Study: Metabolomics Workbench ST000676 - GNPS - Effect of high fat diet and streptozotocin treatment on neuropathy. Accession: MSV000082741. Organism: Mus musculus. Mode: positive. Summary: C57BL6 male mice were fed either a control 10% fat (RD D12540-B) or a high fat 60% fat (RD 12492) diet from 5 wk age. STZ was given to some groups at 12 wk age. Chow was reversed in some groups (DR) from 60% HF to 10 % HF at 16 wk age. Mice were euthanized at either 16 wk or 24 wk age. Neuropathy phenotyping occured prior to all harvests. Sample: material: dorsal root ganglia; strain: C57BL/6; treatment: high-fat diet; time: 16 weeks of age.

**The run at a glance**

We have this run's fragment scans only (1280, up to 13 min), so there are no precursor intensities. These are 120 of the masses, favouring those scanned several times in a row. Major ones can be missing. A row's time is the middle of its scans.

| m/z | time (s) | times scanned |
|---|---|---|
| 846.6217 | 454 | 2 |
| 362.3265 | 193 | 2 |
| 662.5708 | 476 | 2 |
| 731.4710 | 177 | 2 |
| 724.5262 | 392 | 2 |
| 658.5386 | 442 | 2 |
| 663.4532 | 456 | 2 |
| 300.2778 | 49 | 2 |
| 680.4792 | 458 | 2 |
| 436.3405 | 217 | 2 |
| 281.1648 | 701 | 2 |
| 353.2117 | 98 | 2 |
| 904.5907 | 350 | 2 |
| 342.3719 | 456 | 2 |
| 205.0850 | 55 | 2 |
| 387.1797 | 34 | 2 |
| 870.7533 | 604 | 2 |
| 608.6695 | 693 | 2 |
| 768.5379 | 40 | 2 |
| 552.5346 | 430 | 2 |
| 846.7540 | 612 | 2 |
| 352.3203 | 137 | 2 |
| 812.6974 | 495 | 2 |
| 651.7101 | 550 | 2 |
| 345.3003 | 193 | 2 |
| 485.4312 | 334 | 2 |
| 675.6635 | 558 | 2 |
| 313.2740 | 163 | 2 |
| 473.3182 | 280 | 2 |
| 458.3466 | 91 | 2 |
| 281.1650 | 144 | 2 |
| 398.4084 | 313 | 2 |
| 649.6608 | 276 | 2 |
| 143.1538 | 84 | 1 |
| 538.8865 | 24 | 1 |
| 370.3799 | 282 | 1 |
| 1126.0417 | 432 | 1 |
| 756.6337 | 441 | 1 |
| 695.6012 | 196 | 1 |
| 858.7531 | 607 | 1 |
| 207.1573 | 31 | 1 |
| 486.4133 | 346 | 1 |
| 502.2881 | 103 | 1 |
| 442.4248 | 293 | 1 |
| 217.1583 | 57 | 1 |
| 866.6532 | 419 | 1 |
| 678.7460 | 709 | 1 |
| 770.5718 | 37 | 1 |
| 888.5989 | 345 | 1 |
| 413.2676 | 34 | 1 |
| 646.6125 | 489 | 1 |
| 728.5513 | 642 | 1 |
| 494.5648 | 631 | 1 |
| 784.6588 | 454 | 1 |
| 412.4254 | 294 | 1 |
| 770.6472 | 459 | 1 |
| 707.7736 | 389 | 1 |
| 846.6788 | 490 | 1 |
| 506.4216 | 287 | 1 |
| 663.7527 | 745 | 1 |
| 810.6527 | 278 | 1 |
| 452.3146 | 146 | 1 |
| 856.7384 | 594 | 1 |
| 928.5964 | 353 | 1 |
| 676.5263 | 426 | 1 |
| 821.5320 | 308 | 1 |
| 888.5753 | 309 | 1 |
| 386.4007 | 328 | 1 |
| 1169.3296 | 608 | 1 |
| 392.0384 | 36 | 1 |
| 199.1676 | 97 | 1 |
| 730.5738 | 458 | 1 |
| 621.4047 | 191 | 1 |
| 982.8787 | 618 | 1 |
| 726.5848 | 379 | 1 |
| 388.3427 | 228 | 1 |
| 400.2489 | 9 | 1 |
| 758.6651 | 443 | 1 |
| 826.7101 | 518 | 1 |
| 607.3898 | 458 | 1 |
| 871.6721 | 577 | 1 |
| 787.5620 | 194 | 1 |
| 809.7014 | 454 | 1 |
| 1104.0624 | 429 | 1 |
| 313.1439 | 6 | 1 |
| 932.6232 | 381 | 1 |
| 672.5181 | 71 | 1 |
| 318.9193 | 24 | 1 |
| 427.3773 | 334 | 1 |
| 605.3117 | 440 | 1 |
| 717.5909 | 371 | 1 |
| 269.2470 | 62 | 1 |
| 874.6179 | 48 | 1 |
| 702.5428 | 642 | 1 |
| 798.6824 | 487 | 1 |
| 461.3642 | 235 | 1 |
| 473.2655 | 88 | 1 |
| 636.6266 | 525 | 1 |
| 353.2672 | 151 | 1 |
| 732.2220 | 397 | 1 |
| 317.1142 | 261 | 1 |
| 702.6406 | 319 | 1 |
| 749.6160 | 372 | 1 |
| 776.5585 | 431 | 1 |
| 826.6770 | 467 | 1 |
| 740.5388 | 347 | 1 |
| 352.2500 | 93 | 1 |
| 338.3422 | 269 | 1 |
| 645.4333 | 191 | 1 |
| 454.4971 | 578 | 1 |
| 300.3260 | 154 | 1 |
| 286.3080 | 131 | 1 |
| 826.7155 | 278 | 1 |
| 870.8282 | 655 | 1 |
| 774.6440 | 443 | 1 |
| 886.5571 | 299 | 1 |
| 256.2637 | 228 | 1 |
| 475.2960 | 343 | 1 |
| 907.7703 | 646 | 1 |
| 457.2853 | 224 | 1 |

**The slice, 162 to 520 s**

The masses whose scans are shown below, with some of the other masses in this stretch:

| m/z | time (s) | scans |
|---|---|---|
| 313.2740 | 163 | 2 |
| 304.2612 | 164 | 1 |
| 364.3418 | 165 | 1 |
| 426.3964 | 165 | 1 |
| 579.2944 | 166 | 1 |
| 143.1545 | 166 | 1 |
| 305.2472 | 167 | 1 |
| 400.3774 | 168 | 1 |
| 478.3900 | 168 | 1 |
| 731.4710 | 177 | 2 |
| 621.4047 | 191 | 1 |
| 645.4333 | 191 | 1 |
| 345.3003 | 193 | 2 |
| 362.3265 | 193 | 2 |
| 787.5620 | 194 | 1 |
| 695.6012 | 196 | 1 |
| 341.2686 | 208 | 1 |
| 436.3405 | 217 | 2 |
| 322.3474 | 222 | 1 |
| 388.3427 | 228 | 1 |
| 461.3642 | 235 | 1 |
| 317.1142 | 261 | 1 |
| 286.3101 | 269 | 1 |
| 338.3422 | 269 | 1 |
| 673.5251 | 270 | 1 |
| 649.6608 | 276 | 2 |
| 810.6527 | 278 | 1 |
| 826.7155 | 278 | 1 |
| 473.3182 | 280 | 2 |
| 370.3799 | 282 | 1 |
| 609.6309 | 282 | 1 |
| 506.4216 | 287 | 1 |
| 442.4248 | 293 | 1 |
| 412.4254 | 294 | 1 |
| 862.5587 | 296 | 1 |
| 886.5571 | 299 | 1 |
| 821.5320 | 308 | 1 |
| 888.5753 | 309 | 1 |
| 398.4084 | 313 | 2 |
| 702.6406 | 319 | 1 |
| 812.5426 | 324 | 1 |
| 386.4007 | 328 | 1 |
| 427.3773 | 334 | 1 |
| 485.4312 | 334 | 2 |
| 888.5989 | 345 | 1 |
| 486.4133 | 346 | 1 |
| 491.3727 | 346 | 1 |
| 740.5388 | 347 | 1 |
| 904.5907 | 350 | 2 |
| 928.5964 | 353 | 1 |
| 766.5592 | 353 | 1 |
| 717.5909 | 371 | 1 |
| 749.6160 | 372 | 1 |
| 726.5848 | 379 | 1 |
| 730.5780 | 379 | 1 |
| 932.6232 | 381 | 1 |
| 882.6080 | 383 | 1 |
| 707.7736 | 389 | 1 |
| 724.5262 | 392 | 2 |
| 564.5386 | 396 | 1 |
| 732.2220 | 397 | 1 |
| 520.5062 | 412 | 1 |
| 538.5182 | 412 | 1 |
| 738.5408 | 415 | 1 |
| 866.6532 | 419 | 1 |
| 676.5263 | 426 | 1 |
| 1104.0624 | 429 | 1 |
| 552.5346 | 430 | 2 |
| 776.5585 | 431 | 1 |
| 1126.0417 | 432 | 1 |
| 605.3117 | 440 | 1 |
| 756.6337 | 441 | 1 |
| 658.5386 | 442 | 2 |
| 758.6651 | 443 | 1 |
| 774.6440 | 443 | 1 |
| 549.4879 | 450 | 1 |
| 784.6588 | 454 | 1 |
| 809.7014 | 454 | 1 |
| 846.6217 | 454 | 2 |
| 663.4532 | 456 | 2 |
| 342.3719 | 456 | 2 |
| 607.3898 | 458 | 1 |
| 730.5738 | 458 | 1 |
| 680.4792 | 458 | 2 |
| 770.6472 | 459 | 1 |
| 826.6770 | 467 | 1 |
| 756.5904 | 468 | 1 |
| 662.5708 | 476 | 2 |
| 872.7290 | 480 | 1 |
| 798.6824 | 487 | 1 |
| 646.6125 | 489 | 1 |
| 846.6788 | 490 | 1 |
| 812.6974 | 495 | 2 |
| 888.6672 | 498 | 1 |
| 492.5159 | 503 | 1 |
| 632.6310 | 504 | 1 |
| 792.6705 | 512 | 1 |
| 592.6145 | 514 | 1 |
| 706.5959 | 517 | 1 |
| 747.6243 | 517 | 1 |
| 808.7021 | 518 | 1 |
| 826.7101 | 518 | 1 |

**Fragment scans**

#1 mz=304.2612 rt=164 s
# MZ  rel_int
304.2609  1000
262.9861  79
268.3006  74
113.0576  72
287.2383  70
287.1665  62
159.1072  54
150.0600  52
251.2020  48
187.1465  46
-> Ion formula C18H35NNaO+; adduct and structure open. Another ion of the same compound would help confirm this.

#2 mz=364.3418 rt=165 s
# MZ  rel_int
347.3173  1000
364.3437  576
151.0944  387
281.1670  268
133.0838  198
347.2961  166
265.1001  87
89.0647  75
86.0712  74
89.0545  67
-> Ion formula probably C20H46NO4+. Another ion of the same compound would help confirm this.

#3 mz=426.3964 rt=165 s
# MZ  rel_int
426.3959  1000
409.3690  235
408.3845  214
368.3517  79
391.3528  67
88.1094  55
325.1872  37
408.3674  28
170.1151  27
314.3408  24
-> Ion formula probably C26H52NO3+. A better scan would help confirm this.
Fragment ions: 426.3959: C26H52NO3+ precursor; 409.3690: C26H49O3+ (NH3 lost); 408.3845: C26H50NO2+ (H2O lost); 368.3517: C23H46NO2+ (C3H6O lost); 314.3408: C20H44NO+ (C6H8O2 lost)

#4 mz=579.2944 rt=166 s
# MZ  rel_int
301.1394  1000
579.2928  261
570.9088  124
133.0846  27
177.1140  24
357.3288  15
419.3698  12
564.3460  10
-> Ion formula probably C32H44NaO8+.
Fragment ions: 579.2928: C32H44NaO8+ precursor; 301.1394: C16H22NaO4+

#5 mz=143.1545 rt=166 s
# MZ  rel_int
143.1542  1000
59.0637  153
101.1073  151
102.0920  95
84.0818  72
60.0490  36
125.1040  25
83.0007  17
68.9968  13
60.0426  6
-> Ion formula probably C8H19N2+. The call may need more than this one scan.

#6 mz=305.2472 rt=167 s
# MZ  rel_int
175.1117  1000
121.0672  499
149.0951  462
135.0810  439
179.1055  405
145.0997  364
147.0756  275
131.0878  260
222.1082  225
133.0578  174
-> Fragments with one fitting formula: 135.0810 C9H11O+. Formula: undetermined. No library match.

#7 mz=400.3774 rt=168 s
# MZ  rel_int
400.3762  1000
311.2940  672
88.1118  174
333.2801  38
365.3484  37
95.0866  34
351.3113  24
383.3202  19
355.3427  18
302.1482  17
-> Ion formula probably C24H50NO3+.
Ranked candidates: 2-hydroxyethyl-dimethyl-(2-octadecanoyloxyethyl)azanium, CCCCCCCCCCCCCCCCCC(=O)OCC[N+](C)(C)CCO as [M]+, p=0.10; 23-oxotetracosanoic acid, CC(=O)CCCCCCCCCCCCCCCCCCCCCC(=O)O as [M+NH4]+, p=0.04; something else, p=0.86
Fragment ions: 400.3762: C24H50NO3+ precursor; 311.2940: C20H39O2+ (C4H11NO lost); 88.1118: C5H14N+

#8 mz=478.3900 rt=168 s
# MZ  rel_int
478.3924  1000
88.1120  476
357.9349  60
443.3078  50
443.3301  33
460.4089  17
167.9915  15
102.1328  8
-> Fragments with one fitting formula: 88.1120 C5H14N+. Ranked ion formulas (unconfirmed): C29H52NO4+, score 0.16. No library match.

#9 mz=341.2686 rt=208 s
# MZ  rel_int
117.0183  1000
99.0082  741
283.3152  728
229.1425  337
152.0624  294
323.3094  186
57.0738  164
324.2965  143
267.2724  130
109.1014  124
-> C20H37O4+; most likely C20H36O4 as [M+H]+. No structure assigned.
Fragment ions: 229.1425: C12H21O4+ (C8H16 lost); 117.0183: C4H5O4+; 109.1014: C8H13+; 99.0082: C4H3O3+

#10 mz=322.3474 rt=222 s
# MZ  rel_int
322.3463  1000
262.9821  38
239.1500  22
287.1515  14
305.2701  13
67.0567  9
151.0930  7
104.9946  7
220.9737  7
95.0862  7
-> Fragments with one fitting formula: 95.0862 C7H11+. Formula: undetermined. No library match.

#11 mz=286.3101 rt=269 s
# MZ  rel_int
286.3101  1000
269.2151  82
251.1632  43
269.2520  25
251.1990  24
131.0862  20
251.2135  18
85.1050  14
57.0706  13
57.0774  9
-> Fragments with one fitting formula: 57.0706 C4H9+. Formula: undetermined. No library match.

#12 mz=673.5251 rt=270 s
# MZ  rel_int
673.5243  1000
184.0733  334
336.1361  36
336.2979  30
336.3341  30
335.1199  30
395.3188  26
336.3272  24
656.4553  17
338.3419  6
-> Fragments are those of a sphingomyelin. Mass fits SM 32:2;O2, C37H73N2O6P, as [M+H]+. Only the total of carbons and double bonds is known.
Fragment ions: 673.5243: C37H74N2O6P+ precursor; 336.3272: C22H42NO+; 184.0733: C5H15NO4P+

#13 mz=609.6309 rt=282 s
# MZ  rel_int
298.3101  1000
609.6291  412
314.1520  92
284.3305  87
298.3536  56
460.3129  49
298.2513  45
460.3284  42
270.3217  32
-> Ranked ion formulas (unconfirmed): C39H81N2O2+, score 0.18. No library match.

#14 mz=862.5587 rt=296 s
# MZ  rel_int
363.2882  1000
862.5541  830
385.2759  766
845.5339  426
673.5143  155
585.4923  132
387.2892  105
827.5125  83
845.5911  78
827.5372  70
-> Ion formula C48H81NO10P+; adduct and structure open.
Fragment ions: 862.5541: C48H81NO10P+ precursor; 845.5339: C48H78O10P+ (NH3 lost); 387.2892: C25H39O3+; 385.2759: C28H35N+•; 363.2882: C23H39O3+

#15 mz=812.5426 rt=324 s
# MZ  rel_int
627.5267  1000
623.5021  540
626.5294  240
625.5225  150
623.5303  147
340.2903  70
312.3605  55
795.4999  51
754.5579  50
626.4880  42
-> Ion formula C44H79NO10P+; adduct and structure open. Class: Glycerophospholipids.
Fragment ions: 626.5294: C37H73NO4P+ (C7H6O6 lost); 626.4880: C36H69NO5P+ (C8H10O5 lost); 312.3605: C21H46N+

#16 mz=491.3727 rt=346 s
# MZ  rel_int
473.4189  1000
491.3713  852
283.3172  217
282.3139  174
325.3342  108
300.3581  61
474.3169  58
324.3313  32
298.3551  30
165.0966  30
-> Ion formula probably C28H52NaO5+. Another ion of the same compound would help confirm this.

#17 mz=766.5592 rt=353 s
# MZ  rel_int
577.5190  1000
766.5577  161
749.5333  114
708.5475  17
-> C40H81NO10P+; most likely C40H77O10P as [M+NH4]+. No structure assigned.
Fragment ions: 766.5577: C40H81NO10P+ precursor; 749.5333: C40H78O10P+ (NH3 lost); 577.5190: C37H69O4+

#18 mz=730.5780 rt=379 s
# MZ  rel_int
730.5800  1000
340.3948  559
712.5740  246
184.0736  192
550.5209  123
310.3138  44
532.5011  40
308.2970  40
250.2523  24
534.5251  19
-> Ranked ion formulas (unconfirmed): C41H80NO9+, score 0.21. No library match.

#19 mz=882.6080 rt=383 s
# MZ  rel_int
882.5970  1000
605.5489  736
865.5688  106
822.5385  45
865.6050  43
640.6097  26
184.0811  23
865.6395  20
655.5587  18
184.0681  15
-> Level 3: PI 36:1 | C45H85O13P | [M+NH4]+.
Fragment ions: 882.5970: C45H89NO13P+ precursor; 605.5489: C39H73O4+

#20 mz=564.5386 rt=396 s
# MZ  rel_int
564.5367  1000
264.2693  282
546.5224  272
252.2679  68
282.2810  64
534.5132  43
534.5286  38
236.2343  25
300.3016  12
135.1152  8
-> C36H70NO3+; most likely C36H69NO3 as [M+H]+. No structure assigned.
Fragment ions: 564.5367: C36H70NO3+ precursor; 546.5224: C36H68NO2+ (H2O lost); 264.2693: C18H34N+; 252.2679: C17H34N+

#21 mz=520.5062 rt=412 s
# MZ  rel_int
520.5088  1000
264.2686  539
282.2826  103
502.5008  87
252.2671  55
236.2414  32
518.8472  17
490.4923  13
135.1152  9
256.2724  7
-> Ion formula C34H66NO2+; adduct and structure open.
Fragment ions: 520.5088: C34H66NO2+ precursor; 264.2686: C18H34N+; 252.2671: C17H34N+

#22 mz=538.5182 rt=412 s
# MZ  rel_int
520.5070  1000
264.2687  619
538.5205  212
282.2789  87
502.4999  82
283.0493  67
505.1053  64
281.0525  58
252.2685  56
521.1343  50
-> The fragments point to ceramide: Cer 18:1;O2/16:0, C34H67NO3, [M+H]+. Double-bond positions are not determined.
Fragment ions: 538.5205: C34H68NO3+ precursor; 520.5070: C34H66NO2+ (H2O lost); 502.4999: C34H64NO+ (2 H2O lost); 282.2789: C18H36NO+; 264.2687: C18H34N+; 252.2685: C17H34N+

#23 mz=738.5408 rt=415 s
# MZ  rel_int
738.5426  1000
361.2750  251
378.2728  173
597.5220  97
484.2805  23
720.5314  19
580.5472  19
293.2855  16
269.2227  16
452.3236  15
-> Ion formula C42H77NO7P+; adduct and structure open.
Fragment ions: 738.5426: C42H77NO7P+ precursor; 720.5314: C42H75NO6P+ (H2O lost); 597.5220: C40H69O3+ (C2H8NO4P lost); 580.5472: C40H70NO+ (C2H7O6P lost); 484.2805: C25H43NO6P+; 361.2750: C23H37O3+

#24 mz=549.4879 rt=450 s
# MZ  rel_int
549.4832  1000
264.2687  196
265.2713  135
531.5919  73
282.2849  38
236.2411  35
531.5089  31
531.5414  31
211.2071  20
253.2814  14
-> Ion formula probably C35H65O4+. Another ion of the same compound would help confirm this.

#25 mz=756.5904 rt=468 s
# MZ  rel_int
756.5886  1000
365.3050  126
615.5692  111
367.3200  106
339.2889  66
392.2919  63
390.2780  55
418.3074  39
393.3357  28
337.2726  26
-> [M+H]+ of PE O-38:3, C43H82NO7P.
Fragment ions: 756.5886: C43H83NO7P+ precursor; 615.5692: C41H75O3+ (C2H8NO4P lost); 418.3074: C22H45NO4P+; 393.3357: C25H45O3+; 367.3200: C23H43O3+; 365.3050: C23H41O3+; 339.2889: C21H39O3+; 337.2726: C21H37O3+

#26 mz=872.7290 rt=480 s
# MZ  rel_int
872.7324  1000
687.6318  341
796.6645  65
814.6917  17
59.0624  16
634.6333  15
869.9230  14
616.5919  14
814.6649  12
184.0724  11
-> Ion formula probably C49H98N3O9+. Another ion of the same compound would help confirm this.
Fragment ions: 872.7324: C49H98N3O9+ precursor; 796.6645: C47H90NO8+ (C2H8N2O lost)

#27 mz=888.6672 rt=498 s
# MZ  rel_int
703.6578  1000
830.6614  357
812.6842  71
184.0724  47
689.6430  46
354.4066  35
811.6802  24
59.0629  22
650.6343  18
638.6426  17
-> phosphatidylserine; PS 43:1; C49H94NO10P; [M+H]+. Sum composition; the individual chains are not resolved.
Fragment ions: 830.6614: C47H93NO8P+ (C2H2O2 lost); 703.6578: C46H87O4+ (C3H8NO6P lost); 689.6430: C45H85O4+ (C4H10NO6P lost)

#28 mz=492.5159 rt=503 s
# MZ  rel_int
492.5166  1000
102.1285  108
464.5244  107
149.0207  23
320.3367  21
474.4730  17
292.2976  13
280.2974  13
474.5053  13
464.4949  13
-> Mass differences fit H2O to 474.5053. Fragments with one fitting formula: 102.1285 C6H16N+. Formula: undetermined. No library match.

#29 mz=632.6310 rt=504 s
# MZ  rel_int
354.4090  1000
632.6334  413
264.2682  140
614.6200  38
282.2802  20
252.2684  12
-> C42H82NO2+; most likely C42H83NO3 as [M+H-H2O]+. No structure assigned.
Fragment ions: 632.6334: C42H82NO2+ precursor; 354.4090: C24H52N+; 264.2682: C18H34N+

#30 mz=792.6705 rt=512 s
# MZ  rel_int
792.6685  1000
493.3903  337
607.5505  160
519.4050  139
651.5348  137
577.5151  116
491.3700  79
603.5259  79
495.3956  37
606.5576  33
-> Ion formula probably C48H90NO7+.
Fragment ions: 792.6685: C48H90NO7+ precursor; 577.5151: C37H69O4+; 519.4050: C32H55O5+; 493.3903: C30H53O5+; 491.3700: C30H51O5+

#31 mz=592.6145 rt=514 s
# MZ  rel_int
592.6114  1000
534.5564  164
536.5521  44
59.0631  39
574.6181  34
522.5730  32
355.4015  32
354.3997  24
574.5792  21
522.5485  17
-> Likely inorganic or metal-containing ion.

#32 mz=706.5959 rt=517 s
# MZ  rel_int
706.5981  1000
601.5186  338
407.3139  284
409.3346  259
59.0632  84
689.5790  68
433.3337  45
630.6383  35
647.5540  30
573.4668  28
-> Ion formula probably C43H80NO6+.
Fragment ions: 706.5981: C43H80NO6+ precursor; 601.5186: C39H69O4+ (C4H11NO2 lost); 407.3139: C25H43O4+

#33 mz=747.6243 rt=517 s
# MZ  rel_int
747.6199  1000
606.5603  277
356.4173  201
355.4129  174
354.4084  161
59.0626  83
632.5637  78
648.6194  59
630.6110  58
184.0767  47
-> Ion formula probably C45H83N2O6+. Another ion of the same compound would help confirm this.

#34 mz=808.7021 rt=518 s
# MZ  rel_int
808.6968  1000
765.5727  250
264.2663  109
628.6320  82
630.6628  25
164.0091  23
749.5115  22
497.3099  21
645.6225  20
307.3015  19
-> Ion formula probably C49H94NO7+.

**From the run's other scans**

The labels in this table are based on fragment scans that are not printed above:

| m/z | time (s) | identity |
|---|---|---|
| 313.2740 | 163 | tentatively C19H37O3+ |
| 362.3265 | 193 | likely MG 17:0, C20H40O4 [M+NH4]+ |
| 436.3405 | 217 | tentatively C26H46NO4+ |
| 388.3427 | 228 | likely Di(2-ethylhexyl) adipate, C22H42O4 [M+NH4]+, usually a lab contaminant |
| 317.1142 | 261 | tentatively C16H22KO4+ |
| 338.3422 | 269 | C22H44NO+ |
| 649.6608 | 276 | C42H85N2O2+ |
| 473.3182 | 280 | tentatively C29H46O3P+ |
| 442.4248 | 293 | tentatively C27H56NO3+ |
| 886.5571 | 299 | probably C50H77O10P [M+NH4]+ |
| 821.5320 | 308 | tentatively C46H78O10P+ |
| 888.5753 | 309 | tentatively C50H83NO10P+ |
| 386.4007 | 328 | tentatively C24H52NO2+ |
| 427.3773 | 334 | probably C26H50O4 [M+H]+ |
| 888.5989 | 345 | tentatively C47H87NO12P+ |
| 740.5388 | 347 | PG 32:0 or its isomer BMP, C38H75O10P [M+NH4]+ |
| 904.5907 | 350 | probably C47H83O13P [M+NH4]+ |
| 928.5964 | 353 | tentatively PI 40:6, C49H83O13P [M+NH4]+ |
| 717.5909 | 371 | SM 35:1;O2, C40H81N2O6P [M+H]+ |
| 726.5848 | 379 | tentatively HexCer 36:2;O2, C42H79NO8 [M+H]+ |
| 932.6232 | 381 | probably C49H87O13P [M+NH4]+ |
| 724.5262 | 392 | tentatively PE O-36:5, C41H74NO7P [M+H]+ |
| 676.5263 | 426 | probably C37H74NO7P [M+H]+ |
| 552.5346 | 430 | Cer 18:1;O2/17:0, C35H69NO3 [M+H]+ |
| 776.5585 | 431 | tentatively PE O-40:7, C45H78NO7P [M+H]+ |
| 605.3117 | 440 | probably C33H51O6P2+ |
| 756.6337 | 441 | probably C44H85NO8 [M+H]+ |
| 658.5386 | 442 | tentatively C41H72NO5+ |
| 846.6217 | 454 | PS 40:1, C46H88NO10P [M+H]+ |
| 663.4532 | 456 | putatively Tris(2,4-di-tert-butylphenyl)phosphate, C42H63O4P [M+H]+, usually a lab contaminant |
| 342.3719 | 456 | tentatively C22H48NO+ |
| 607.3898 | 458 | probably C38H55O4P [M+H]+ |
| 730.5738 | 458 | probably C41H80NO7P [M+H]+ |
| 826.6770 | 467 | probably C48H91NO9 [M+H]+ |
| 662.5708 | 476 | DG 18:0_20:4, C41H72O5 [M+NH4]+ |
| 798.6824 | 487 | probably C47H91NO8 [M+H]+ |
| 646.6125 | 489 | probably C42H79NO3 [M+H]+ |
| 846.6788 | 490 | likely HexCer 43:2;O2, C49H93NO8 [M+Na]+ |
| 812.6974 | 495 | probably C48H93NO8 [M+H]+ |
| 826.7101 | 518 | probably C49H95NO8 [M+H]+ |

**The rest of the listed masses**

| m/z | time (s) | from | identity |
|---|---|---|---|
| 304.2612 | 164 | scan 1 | probably C18H35NNaO+ |
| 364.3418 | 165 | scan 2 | tentatively C20H46NO4+, in a PEG-type series, so probably a contaminant |
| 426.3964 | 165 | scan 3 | tentatively C26H52NO3+ |
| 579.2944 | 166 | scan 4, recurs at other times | tentatively C32H44NaO8+ (perhaps background, or a peak's tail) |
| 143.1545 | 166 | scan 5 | tentatively C8H19N2+ |
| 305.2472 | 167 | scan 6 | not assigned |
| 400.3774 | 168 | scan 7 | tentatively C24H50NO3+ |
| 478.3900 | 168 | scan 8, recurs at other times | not assigned (perhaps background, or a peak's tail) |
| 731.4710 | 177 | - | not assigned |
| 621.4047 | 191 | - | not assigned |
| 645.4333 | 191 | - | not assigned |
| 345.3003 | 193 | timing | probably [M+H]+ of the molecule that gives 362.3265 (likely MG 17:0) |
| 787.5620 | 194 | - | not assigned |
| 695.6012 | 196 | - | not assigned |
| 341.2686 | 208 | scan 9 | probably C20H36O4 [M+H]+ |
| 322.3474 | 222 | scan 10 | not assigned |
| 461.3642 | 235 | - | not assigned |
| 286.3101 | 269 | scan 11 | not assigned |
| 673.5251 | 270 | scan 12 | SM 32:2;O2, C37H73N2O6P [M+H]+ |
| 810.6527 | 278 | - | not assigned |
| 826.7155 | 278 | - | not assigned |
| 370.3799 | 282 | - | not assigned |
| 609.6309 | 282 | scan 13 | not assigned |
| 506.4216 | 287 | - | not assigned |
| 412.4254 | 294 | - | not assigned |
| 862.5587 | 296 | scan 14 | C48H81NO10P+ |
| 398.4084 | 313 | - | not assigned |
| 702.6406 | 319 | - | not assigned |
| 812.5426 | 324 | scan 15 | C44H79NO10P+ |
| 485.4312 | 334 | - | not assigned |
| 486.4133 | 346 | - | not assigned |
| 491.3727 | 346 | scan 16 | tentatively C28H52NaO5+ |
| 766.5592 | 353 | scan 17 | probably C40H77O10P [M+NH4]+ |
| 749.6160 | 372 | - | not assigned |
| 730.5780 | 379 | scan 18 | not assigned |
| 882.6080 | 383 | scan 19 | PI 36:1, C45H85O13P [M+NH4]+ |
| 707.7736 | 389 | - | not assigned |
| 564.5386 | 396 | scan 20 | probably C36H69NO3 [M+H]+ |
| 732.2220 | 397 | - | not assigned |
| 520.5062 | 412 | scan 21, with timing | probably [M+H-H2O]+ of the molecule that gives 538.5182 (Cer 18:1;O2/16:0) |
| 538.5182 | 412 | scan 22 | Cer 18:1;O2/16:0, C34H67NO3 [M+H]+ |
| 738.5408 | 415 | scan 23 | C42H77NO7P+ |
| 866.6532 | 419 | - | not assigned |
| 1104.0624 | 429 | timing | probably [2M+H]+ of the molecule that gives 552.5346 (Cer 18:1;O2/17:0) |
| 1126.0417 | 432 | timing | probably [2M+Na]+ of the molecule that gives 552.5346 (Cer 18:1;O2/17:0) |
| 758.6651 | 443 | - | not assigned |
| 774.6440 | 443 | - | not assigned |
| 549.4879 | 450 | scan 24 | tentatively C35H65O4+ |
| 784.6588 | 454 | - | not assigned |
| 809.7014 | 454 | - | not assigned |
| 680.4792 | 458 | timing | probably [M+NH4]+ of the molecule that gives 663.4532 (putatively Tris(2,4-di-tert-butylphenyl)phosphate), usually a lab contaminant |
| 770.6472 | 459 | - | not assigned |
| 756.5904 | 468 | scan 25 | PE O-38:3, C43H82NO7P [M+H]+ |
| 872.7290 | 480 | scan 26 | tentatively C49H98N3O9+ |
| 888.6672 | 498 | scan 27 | PS 43:1, C49H94NO10P [M+H]+ |
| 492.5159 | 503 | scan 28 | not assigned |
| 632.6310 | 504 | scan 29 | probably C42H83NO3 [M+H-H2O]+ |
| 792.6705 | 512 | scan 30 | tentatively C48H90NO7+ |
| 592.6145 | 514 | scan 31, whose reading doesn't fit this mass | not assigned |
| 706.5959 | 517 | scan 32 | tentatively C43H80NO6+ |
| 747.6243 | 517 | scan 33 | tentatively C45H83N2O6+ |
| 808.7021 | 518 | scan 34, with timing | probably [M+H-H2O]+ of the molecule that gives 826.7101 (C49H95NO8) |

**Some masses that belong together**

- At 193 s, 2 masses probably come from one molecule, likely MG 17:0 (C20H40O4): 362.3265 [M+NH4]+ and 345.3003 [M+H]+.
- At 412 s, 2 masses probably come from one molecule, Cer 18:1;O2/16:0 (C34H67NO3): 538.5182 [M+H]+ and 520.5062 [M+H-H2O]+.
- At 430 s, 3 masses probably come from one molecule, Cer 18:1;O2/17:0 (C35H69NO3): 552.5346 [M+H]+, 1104.0624 [2M+H]+ and 1126.0417 [2M+Na]+.
- At 456 s, 2 masses probably come from one molecule, putatively Tris(2,4-di-tert-butylphenyl)phosphate (C42H63O4P), usually a lab contaminant: 663.4532 [M+H]+ and 680.4792 [M+NH4]+.
- At 518 s, 2 masses probably come from one molecule, C49H95NO8: 826.7101 [M+H]+ and 808.7021 [M+H-H2O]+.